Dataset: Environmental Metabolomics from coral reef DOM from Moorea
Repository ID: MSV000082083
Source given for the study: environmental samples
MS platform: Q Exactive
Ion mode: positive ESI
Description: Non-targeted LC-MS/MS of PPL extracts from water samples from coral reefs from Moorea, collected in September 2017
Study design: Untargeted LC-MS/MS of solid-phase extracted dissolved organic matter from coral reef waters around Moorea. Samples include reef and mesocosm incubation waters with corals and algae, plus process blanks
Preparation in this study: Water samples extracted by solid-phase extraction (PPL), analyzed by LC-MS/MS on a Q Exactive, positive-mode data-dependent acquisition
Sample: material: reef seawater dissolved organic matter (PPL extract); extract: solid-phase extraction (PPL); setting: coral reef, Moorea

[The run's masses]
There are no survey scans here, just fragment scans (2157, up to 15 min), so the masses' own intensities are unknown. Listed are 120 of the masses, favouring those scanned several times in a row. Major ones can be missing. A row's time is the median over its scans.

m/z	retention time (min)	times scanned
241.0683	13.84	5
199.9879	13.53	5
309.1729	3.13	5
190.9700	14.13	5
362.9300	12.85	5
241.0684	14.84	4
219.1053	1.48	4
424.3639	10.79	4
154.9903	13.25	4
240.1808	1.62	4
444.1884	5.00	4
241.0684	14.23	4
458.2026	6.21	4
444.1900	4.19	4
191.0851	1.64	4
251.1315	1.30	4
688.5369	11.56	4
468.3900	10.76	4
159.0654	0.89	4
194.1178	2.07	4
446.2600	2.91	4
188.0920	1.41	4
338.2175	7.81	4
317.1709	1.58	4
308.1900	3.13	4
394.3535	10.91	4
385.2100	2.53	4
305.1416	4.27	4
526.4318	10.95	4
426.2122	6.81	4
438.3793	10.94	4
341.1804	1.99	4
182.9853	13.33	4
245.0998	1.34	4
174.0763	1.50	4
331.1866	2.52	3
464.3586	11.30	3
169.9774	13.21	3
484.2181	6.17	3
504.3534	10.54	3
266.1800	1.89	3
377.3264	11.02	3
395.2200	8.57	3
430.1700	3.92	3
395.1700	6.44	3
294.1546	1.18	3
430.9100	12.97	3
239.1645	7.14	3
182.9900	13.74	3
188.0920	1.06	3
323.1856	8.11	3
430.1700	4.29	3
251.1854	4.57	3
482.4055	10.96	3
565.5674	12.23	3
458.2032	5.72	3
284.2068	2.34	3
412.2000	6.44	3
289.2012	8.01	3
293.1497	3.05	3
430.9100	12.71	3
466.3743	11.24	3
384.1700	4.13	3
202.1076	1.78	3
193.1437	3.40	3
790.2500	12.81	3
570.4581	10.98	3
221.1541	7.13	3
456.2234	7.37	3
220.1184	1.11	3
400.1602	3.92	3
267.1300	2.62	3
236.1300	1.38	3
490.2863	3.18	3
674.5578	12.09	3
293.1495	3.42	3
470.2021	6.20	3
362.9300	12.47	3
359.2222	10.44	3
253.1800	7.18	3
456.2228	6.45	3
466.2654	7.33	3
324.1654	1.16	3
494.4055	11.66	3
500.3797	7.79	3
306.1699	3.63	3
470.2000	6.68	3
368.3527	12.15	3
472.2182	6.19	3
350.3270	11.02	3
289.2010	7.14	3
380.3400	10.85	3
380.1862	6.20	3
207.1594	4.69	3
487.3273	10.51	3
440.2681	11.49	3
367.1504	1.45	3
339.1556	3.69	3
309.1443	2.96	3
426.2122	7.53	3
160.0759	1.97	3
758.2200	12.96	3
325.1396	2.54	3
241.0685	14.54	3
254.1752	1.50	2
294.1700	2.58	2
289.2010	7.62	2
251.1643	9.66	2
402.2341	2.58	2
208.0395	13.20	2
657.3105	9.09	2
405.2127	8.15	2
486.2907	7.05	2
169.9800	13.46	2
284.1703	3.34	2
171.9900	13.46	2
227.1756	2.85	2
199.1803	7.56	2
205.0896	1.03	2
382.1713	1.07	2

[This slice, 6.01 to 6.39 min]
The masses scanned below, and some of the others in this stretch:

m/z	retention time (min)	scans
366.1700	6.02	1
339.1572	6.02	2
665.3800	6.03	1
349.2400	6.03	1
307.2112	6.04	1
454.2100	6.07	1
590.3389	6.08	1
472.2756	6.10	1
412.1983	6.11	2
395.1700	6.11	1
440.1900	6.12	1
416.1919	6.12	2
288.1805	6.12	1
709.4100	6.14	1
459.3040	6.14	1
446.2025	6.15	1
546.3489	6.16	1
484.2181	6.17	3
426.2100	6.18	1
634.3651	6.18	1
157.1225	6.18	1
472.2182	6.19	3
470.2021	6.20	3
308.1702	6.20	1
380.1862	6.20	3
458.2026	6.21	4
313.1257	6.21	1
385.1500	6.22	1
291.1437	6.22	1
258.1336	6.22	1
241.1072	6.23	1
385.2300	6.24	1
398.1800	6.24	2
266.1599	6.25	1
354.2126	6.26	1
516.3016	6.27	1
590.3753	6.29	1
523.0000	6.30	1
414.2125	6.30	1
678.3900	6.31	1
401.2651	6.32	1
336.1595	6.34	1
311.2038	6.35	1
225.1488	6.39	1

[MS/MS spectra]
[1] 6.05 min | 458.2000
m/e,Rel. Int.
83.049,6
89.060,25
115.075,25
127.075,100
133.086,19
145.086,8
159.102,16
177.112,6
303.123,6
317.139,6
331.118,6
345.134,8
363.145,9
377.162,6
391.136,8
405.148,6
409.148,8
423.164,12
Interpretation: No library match. Candidate ion formulas, none certain: C19H33NNaO10+, score 0.27. By mass alone: 159.102 C8H15O3+, 145.086 C7H13O3+, 133.086 C6H13O3+, 127.075 C7H11O2+, 115.075 C6H11O2+, 89.060 C4H9O2+, 83.049 C5H7O+.

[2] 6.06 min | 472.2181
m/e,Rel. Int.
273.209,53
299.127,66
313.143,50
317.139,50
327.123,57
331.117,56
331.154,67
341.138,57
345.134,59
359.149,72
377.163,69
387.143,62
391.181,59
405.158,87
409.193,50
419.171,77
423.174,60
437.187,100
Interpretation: Ion formula C22H34NO10+; adduct and structure open.

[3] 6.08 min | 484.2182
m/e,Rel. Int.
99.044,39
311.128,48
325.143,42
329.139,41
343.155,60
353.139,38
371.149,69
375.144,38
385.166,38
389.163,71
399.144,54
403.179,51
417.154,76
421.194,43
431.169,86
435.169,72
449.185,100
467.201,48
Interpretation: Ion formula C23H34NO10+; adduct and structure open.
Peak assignments: 99.044 C5H7O2+; 325.143 C20H21O4+; 343.155 C20H23O5+; 353.139 C21H21O5+; 371.149 C21H23O6+; 375.144 C20H23O7+; 385.166 C22H25O6+; 399.144 C22H23O7+; 417.154 C22H25O8+; 421.194 C18H31NO10+•; 431.169 C23H27O8+ (2 H2O + NH3 lost)

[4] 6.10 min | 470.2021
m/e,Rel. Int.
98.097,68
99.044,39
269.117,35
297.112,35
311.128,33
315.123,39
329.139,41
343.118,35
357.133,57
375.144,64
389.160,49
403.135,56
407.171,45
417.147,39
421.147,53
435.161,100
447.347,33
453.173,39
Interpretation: Ion formula C22H32NO10+; adduct and structure open.
Peak assignments: 99.044 C5H7O2+; 311.128 C19H19O4+; 329.139 C19H21O5+; 343.118 C19H19O6+; 357.133 C20H21O6+; 375.144 C20H23O7+; 389.160 C21H25O7+; 407.171 C21H27O8+ (CH5NO2 lost)

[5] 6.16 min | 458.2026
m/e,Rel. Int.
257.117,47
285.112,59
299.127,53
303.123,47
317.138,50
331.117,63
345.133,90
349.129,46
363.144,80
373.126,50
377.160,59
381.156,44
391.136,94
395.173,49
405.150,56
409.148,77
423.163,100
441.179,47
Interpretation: Ion C21H32NO10+, likely [M+NH4]+ of C21H28O10; structure open.
Peak assignments: 299.127 C18H19O4+; 317.138 C18H21O5+; 331.117 C18H19O6+; 345.133 C19H21O6+; 349.129 C18H21O7+; 363.144 C19H23O7+; 377.160 C20H25O7+; 409.148 C20H25O9+

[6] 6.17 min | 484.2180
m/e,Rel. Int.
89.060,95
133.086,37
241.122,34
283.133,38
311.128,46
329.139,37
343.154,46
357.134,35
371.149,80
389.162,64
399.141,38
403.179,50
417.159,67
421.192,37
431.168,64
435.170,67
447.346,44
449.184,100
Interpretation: Ion formula C23H34NO10+; adduct and structure open.
Peak assignments: 89.060 C4H9O2+; 133.086 C6H13O3+; 241.122 C16H17O2+; 343.154 C20H23O5+; 357.134 C20H21O6+; 371.149 C21H23O6+

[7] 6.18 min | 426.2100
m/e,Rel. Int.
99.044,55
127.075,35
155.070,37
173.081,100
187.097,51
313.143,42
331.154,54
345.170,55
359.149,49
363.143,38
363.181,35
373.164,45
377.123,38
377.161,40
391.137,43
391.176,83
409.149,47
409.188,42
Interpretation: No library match. No formula scored well. By mass alone: 173.081 C8H13O4+, 155.070 C8H11O3+, 127.075 C7H11O2+, 99.044 C5H7O2+.

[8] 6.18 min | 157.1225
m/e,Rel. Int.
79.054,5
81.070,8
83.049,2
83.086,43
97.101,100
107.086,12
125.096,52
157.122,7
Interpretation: Ion formula C9H17O2+; adduct and structure open.
Peak assignments: 79.054 C6H7+; 81.070 C6H9+ (C3H8O2 lost); 83.086 C6H11+ (C3H6O2 lost); 97.101 C7H13+ (C2H4O2 lost); 107.086 C8H11+; 125.096 C8H13O+ (CH4O lost); 157.122 C9H17O2+ (precursor)

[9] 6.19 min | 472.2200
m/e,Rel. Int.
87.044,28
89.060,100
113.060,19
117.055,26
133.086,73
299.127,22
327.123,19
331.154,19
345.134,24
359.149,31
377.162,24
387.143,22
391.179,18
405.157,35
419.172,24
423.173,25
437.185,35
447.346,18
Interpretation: Ion C22H34NO10+, likely [M+NH4]+ of C22H30O10; structure open.
Peak assignments: 87.044 C4H7O2+; 89.060 C4H9O2+; 113.060 C6H9O2+; 117.055 C5H9O3+; 133.086 C6H13O3+; 327.123 C19H19O5+; 331.154 C19H23O5+; 345.134 C19H21O6+; 359.149 C20H23O6+

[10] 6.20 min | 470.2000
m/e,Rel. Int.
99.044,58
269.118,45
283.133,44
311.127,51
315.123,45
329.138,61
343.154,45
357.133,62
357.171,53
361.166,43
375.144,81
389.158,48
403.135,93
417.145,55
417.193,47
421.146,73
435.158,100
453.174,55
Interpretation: Tentative composition C20H33NNaO10+. This ion alone may not settle the call.
Peak assignments: 99.044 C5H7O2+; 269.118 C17H17O3+; 283.133 C18H19O3+; 311.127 C19H19O4+; 315.123 C18H19O5+; 329.138 C19H21O5+; 375.144 C20H23O7+; 453.174 C20H30NaO10+ (NH3 lost)

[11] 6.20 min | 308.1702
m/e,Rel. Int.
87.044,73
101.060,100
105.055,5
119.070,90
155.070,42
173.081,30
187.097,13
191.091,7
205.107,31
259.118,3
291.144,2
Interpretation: [M+NH4]+ of C13H22O7; best candidate, uncertain: COC(=O)CC(C)OC(=O)CC(C)OC(=O)CC(C)O. Likely class: Carboxylic acids and derivatives.
Candidates for C13H22O7 [M+NH4]+, with the chance of each: 0.51 COC(=O)CC(C)OC(=O)CC(C)OC(=O)CC(C)O; 0.49 something else
Peak assignments: 87.044 C4H7O2+; 101.060 C5H9O2+; 105.055 C4H9O3+; 119.070 C5H11O3+ (C8H15NO4 lost); 155.070 C8H11O3+; 173.081 C8H13O4+ (C5H13NO3 lost); 187.097 C9H15O4+ (C4H11NO3 lost); 191.091 C8H15O5+ (C5H11NO2 lost); 205.107 C9H17O5+ (C4H9NO2 lost)

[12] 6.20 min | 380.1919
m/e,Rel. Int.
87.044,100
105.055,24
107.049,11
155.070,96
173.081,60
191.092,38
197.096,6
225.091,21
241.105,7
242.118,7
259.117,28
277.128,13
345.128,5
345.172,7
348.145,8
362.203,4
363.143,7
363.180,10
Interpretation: [M+NH4]+ of C16H26O9; best candidate, uncertain: CC(O)CC(=O)OC(C)CC(=O)OC(C)CC(=O)OC(C)CC(=O)O. Likely class: Carboxylic acids and derivatives.
Candidates for C16H26O9 [M+NH4]+, with the chance of each: 0.69 CC(O)CC(=O)OC(C)CC(=O)OC(C)CC(=O)OC(C)CC(=O)O; 0.31 something else
Peak assignments: 87.044 C4H7O2+; 105.055 C4H9O3+; 107.049 C7H7O+; 155.070 C8H11O3+; 173.081 C8H13O4+; 191.092 C8H15O5+ (C8H15NO4 lost); 197.096 C14H13O+; 259.117 C12H19O6+ (C4H11NO3 lost); 277.128 C12H21O7+ (C4H9NO2 lost)

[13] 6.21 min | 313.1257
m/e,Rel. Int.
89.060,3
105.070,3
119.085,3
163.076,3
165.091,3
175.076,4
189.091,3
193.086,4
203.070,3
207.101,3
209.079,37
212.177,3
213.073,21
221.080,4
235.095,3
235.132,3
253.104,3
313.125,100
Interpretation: Appears at about the same time as scan 11, and together they fit one molecule, C13H22O7, as [M+NH4]+ there and [M+Na]+ here. That would make the ion C13H22NaO7+.
Candidates for C13H22O7 [M+Na]+, with the chance of each: 0.11 COC(=O)CC(C)OC(=O)CC(C)OC(=O)CC(C)O; 0.89 something else
Peak assignments: 89.060 C4H9O2+; 105.070 C8H9+; 119.085 C9H11+; 163.076 C10H11O2+; 165.091 C10H13O2+; 175.076 C11H11O2+; 189.091 C12H13O2+; 193.086 C11H13O3+; 203.070 C12H11O3+; 207.101 C12H15O3+; 209.079 C9H14NaO4+ (C4H8O3 lost); 213.073 C8H14NaO5+ (C5H8O2 lost); 221.080 C12H13O4+; 253.104 C11H18NaO5+ (C2H4O2 lost); 313.125 C13H22NaO7+ (precursor)

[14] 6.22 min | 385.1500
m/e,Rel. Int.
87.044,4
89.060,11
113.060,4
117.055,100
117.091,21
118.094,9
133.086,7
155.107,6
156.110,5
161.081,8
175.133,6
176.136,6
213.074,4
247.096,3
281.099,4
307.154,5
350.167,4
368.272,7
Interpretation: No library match. Candidate ion formulas, none certain: C18H25O9+, score 0.69. The first would be C18H24O9 as [M+H]+. If C18H25O9+: fragment formulas: 307.154 C17H23O5+, 175.133 C9H19O3+, 161.081 C7H13O4+, 155.107 C9H15O2+, 133.086 C6H13O3+, 117.091 C6H13O2+, 117.055 C5H9O3+, 89.060 C4H9O2+.

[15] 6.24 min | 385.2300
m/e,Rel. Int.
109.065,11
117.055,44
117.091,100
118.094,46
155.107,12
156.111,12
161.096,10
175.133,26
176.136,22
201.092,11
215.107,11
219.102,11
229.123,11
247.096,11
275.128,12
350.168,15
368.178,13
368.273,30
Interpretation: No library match. No formula scored well. By mass alone: 155.107 C9H15O2+, 117.091 C6H13O2+, 117.055 C5H9O3+, 109.065 C7H9O+.

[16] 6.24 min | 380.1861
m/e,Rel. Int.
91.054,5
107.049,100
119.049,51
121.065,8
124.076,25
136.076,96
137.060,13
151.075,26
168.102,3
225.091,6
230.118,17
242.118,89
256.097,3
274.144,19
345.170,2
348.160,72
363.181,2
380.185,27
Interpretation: Ion C23H26NO4+, likely [M+H]+ of C23H25NO4; structure open. Likely class: Benzene and substituted derivatives.
Peak assignments: 91.054 C7H7+; 107.049 C7H7O+; 119.049 C8H7O+; 121.065 C8H9O+; 124.076 C7H10NO+; 136.076 C8H10NO+; 137.060 C8H9O2+; 151.075 C9H11O2+; 225.091 C15H13O2+ (C8H13NO2 lost); 230.118 C14H16NO2+ (C9H10O2 lost); 242.118 C15H16NO2+ (C8H10O2 lost); 274.144 C16H20NO3+ (C7H6O lost); 348.160 C22H22NO3+ (CH4O lost); 380.185 C23H26NO4+ (precursor)

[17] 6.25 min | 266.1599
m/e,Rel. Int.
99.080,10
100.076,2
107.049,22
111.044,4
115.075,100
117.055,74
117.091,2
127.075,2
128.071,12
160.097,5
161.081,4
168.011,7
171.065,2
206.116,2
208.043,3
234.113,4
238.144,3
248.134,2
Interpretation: Ion C11H24NO6+, likely [M+NH4]+ of C11H20O6; structure open. A better scan would help confirm this.
Peak assignments: 99.080 C6H11O+ (C5H13NO5 lost); 107.049 C7H7O+; 111.044 C6H7O2+; 115.075 C6H11O2+ (C5H13NO4 lost); 117.055 C5H9O3+ (C6H15NO3 lost); 160.097 C7H14NO3+ (C4H10O3 lost)

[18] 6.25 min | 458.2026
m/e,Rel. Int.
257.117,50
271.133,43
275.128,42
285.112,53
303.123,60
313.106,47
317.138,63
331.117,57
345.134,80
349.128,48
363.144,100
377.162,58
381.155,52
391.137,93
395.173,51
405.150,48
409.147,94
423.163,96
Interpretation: Ion formula C21H32NO10+; adduct and structure open.

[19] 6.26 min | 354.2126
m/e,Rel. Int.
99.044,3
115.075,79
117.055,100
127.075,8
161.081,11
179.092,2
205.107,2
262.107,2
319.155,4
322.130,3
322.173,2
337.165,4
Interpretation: Ion C15H32NO8+, likely [M+NH4]+ of C15H28O8; structure open.
Peak assignments: 115.075 C6H11O2+; 117.055 C5H9O3+; 127.075 C7H11O2+; 161.081 C7H13O4+ (C8H19NO4 lost)

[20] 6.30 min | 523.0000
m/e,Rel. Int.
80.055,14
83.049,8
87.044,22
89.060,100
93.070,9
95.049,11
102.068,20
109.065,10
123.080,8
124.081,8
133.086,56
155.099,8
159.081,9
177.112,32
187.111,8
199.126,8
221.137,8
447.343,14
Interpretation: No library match. Candidate ion formulas, none certain: C12H17N2O17P2+, score 0.10. By mass alone: 133.086 C6H13O3+, 123.080 C8H11O+, 109.065 C7H9O+, 95.049 C6H7O+, 93.070 C7H9+, 89.060 C4H9O2+, 87.044 C4H7O2+, 83.049 C5H7O+.

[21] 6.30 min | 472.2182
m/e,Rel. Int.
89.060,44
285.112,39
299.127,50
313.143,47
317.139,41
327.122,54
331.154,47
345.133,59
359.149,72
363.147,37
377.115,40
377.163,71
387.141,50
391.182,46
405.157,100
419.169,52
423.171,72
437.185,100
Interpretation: Ion formula C22H34NO10+; adduct and structure open.

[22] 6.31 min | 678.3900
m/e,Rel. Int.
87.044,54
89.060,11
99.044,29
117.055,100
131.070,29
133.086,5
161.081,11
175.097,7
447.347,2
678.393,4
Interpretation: Tentatively COC(=O)CCOCCOCCOCCOCCOCCOCCOCCOCCOCCOCCOCCOCC(=O)OC or a related isomer (C29H56O16, [M+NH4]+).
Candidates for C29H56O16 [M+NH4]+, with the chance of each: 0.37 COC(=O)CCOCCOCCOCCOCCOCCOCCOCCOCCOCCOCCOCCOCC(=O)OC; 0.25 COC(=O)CCOCCOCCOCCOCCOCCOCCOCCOCCOCCOCCOCCOCCC(=O)O; 0.07 CC(=O)OCCOCCOCCOCCOCCOCCOCCOCCOCCOCCOCCOCCOCCC(=O)O; 0.04 COC(=O)COCCOCCOCCOCCOCCOCCOCCOCCOCCOCCOCCOCCOC(C)=O; 0.27 something else
Peak assignments: 87.044 C4H7O2+; 89.060 C4H9O2+; 99.044 C5H7O2+; 117.055 C5H9O3+; 131.070 C6H11O3+; 133.086 C6H13O3+; 161.081 C7H13O4+; 175.097 C8H15O4+; 678.393 C29H60NO16+ (precursor)

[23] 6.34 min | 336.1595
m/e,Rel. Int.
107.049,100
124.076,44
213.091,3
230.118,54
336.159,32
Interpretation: Tentatively 2-[[bis[(2-hydroxyphenyl)methyl]amino]methyl]phenol, Oc1ccccc1CN(Cc1ccccc1O)Cc1ccccc1O or a related isomer (C21H21NO3, [M+H]+).
Candidates for C21H21NO3 [M+H]+, with the chance of each: 0.29 2-[[bis[(2-hydroxyphenyl)methyl]amino]methyl]phenol, Oc1ccccc1CN(Cc1ccccc1O)Cc1ccccc1O; 0.71 something else
Peak assignments: 107.049 C7H7O+; 124.076 C7H10NO+; 230.118 C14H16NO2+ (C7H6O lost); 336.159 C21H22NO3+ (precursor)

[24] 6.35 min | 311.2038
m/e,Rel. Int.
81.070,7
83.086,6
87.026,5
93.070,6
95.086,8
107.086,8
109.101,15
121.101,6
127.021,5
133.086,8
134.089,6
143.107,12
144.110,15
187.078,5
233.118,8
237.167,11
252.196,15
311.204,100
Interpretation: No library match. No formula scored well. By mass alone: 143.107 C8H15O2+, 121.101 C9H13+, 109.101 C8H13+, 107.086 C8H11+, 95.086 C7H11+, 93.070 C7H9+, 83.086 C6H11+, 81.070 C6H9+.

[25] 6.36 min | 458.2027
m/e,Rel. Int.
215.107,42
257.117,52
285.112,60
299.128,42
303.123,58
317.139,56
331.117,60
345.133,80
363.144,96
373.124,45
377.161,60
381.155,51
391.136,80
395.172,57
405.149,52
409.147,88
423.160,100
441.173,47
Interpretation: Ion C21H32NO10+, likely [M+NH4]+ of C21H28O10; structure open.

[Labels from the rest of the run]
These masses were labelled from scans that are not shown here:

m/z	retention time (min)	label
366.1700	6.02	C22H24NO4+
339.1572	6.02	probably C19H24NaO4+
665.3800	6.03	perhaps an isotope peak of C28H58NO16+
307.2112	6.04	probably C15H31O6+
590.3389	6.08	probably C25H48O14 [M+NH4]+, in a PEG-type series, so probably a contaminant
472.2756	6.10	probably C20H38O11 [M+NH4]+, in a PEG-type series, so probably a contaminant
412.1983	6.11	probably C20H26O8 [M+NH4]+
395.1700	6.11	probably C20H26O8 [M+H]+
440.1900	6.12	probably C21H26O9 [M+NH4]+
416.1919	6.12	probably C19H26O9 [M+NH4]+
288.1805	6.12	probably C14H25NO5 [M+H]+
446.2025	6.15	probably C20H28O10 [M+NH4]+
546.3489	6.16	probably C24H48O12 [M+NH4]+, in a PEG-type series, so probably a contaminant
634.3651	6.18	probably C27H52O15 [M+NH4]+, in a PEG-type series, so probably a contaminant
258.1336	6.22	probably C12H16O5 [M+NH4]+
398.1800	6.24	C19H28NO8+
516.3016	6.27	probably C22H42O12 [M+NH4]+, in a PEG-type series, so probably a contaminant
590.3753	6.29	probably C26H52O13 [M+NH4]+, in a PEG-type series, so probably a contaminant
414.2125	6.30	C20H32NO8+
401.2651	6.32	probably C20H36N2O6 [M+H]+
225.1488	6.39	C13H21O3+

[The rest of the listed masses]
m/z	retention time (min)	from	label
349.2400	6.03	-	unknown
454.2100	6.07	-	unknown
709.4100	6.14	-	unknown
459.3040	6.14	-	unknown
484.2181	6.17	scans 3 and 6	C23H34NO10+
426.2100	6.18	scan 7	unknown
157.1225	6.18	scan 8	C9H17O2+
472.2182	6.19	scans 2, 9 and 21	probably C22H30O10 [M+NH4]+
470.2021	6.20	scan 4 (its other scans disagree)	C22H32NO10+
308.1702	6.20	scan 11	tentatively COC(=O)CC(C)OC(=O)CC(C)OC(=O)CC(C)O, C13H22O7 [M+NH4]+
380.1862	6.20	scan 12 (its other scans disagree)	tentatively CC(O)CC(=O)OC(C)CC(=O)OC(C)CC(=O)OC(C)CC(=O)O, C16H26O9 [M+NH4]+
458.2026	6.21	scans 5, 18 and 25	probably C21H28O10 [M+NH4]+
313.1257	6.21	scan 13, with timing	probably [M+Na]+ of the molecule that gives 308.1702 (tentatively COC(=O)CC(C)OC(=O)CC(C)OC(=O)CC(C)O)
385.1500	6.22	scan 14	unknown
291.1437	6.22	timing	probably [M+H]+ of the molecule that gives 308.1702 (tentatively COC(=O)CC(C)OC(=O)CC(C)OC(=O)CC(C)O)
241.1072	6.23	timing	probably [M+H]+ of the molecule that gives 258.1336 (C12H16O5)
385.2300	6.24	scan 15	unknown
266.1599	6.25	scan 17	probably C11H20O6 [M+NH4]+, in a PEG-type series, so probably a contaminant
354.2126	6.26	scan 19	probably C15H28O8 [M+NH4]+, in a PEG-type series, so probably a contaminant
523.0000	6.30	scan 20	unknown
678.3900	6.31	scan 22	tentatively COC(=O)CCOCCOCCOCCOCCOCCOCCOCCOCCOCCOCCOCCOCC(=O)OC or an isomer, C29H56O16 [M+NH4]+, usually a lab contaminant
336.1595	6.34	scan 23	tentatively 2-[[bis[(2-hydroxyphenyl)methyl]amino]methyl]phenol or an isomer, C21H21NO3 [M+H]+
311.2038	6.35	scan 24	unknown

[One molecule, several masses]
- At 6.20 min, 3 masses probably come from one molecule, tentatively COC(=O)CC(C)OC(=O)CC(C)OC(=O)CC(C)O (C13H22O7): 308.1702 [M+NH4]+, 291.1437 [M+H]+ and 313.1257 [M+Na]+.
- At 6.22 min, 2 masses probably come from one molecule, C12H16O5: 258.1336 [M+NH4]+ and 241.1072 [M+H]+.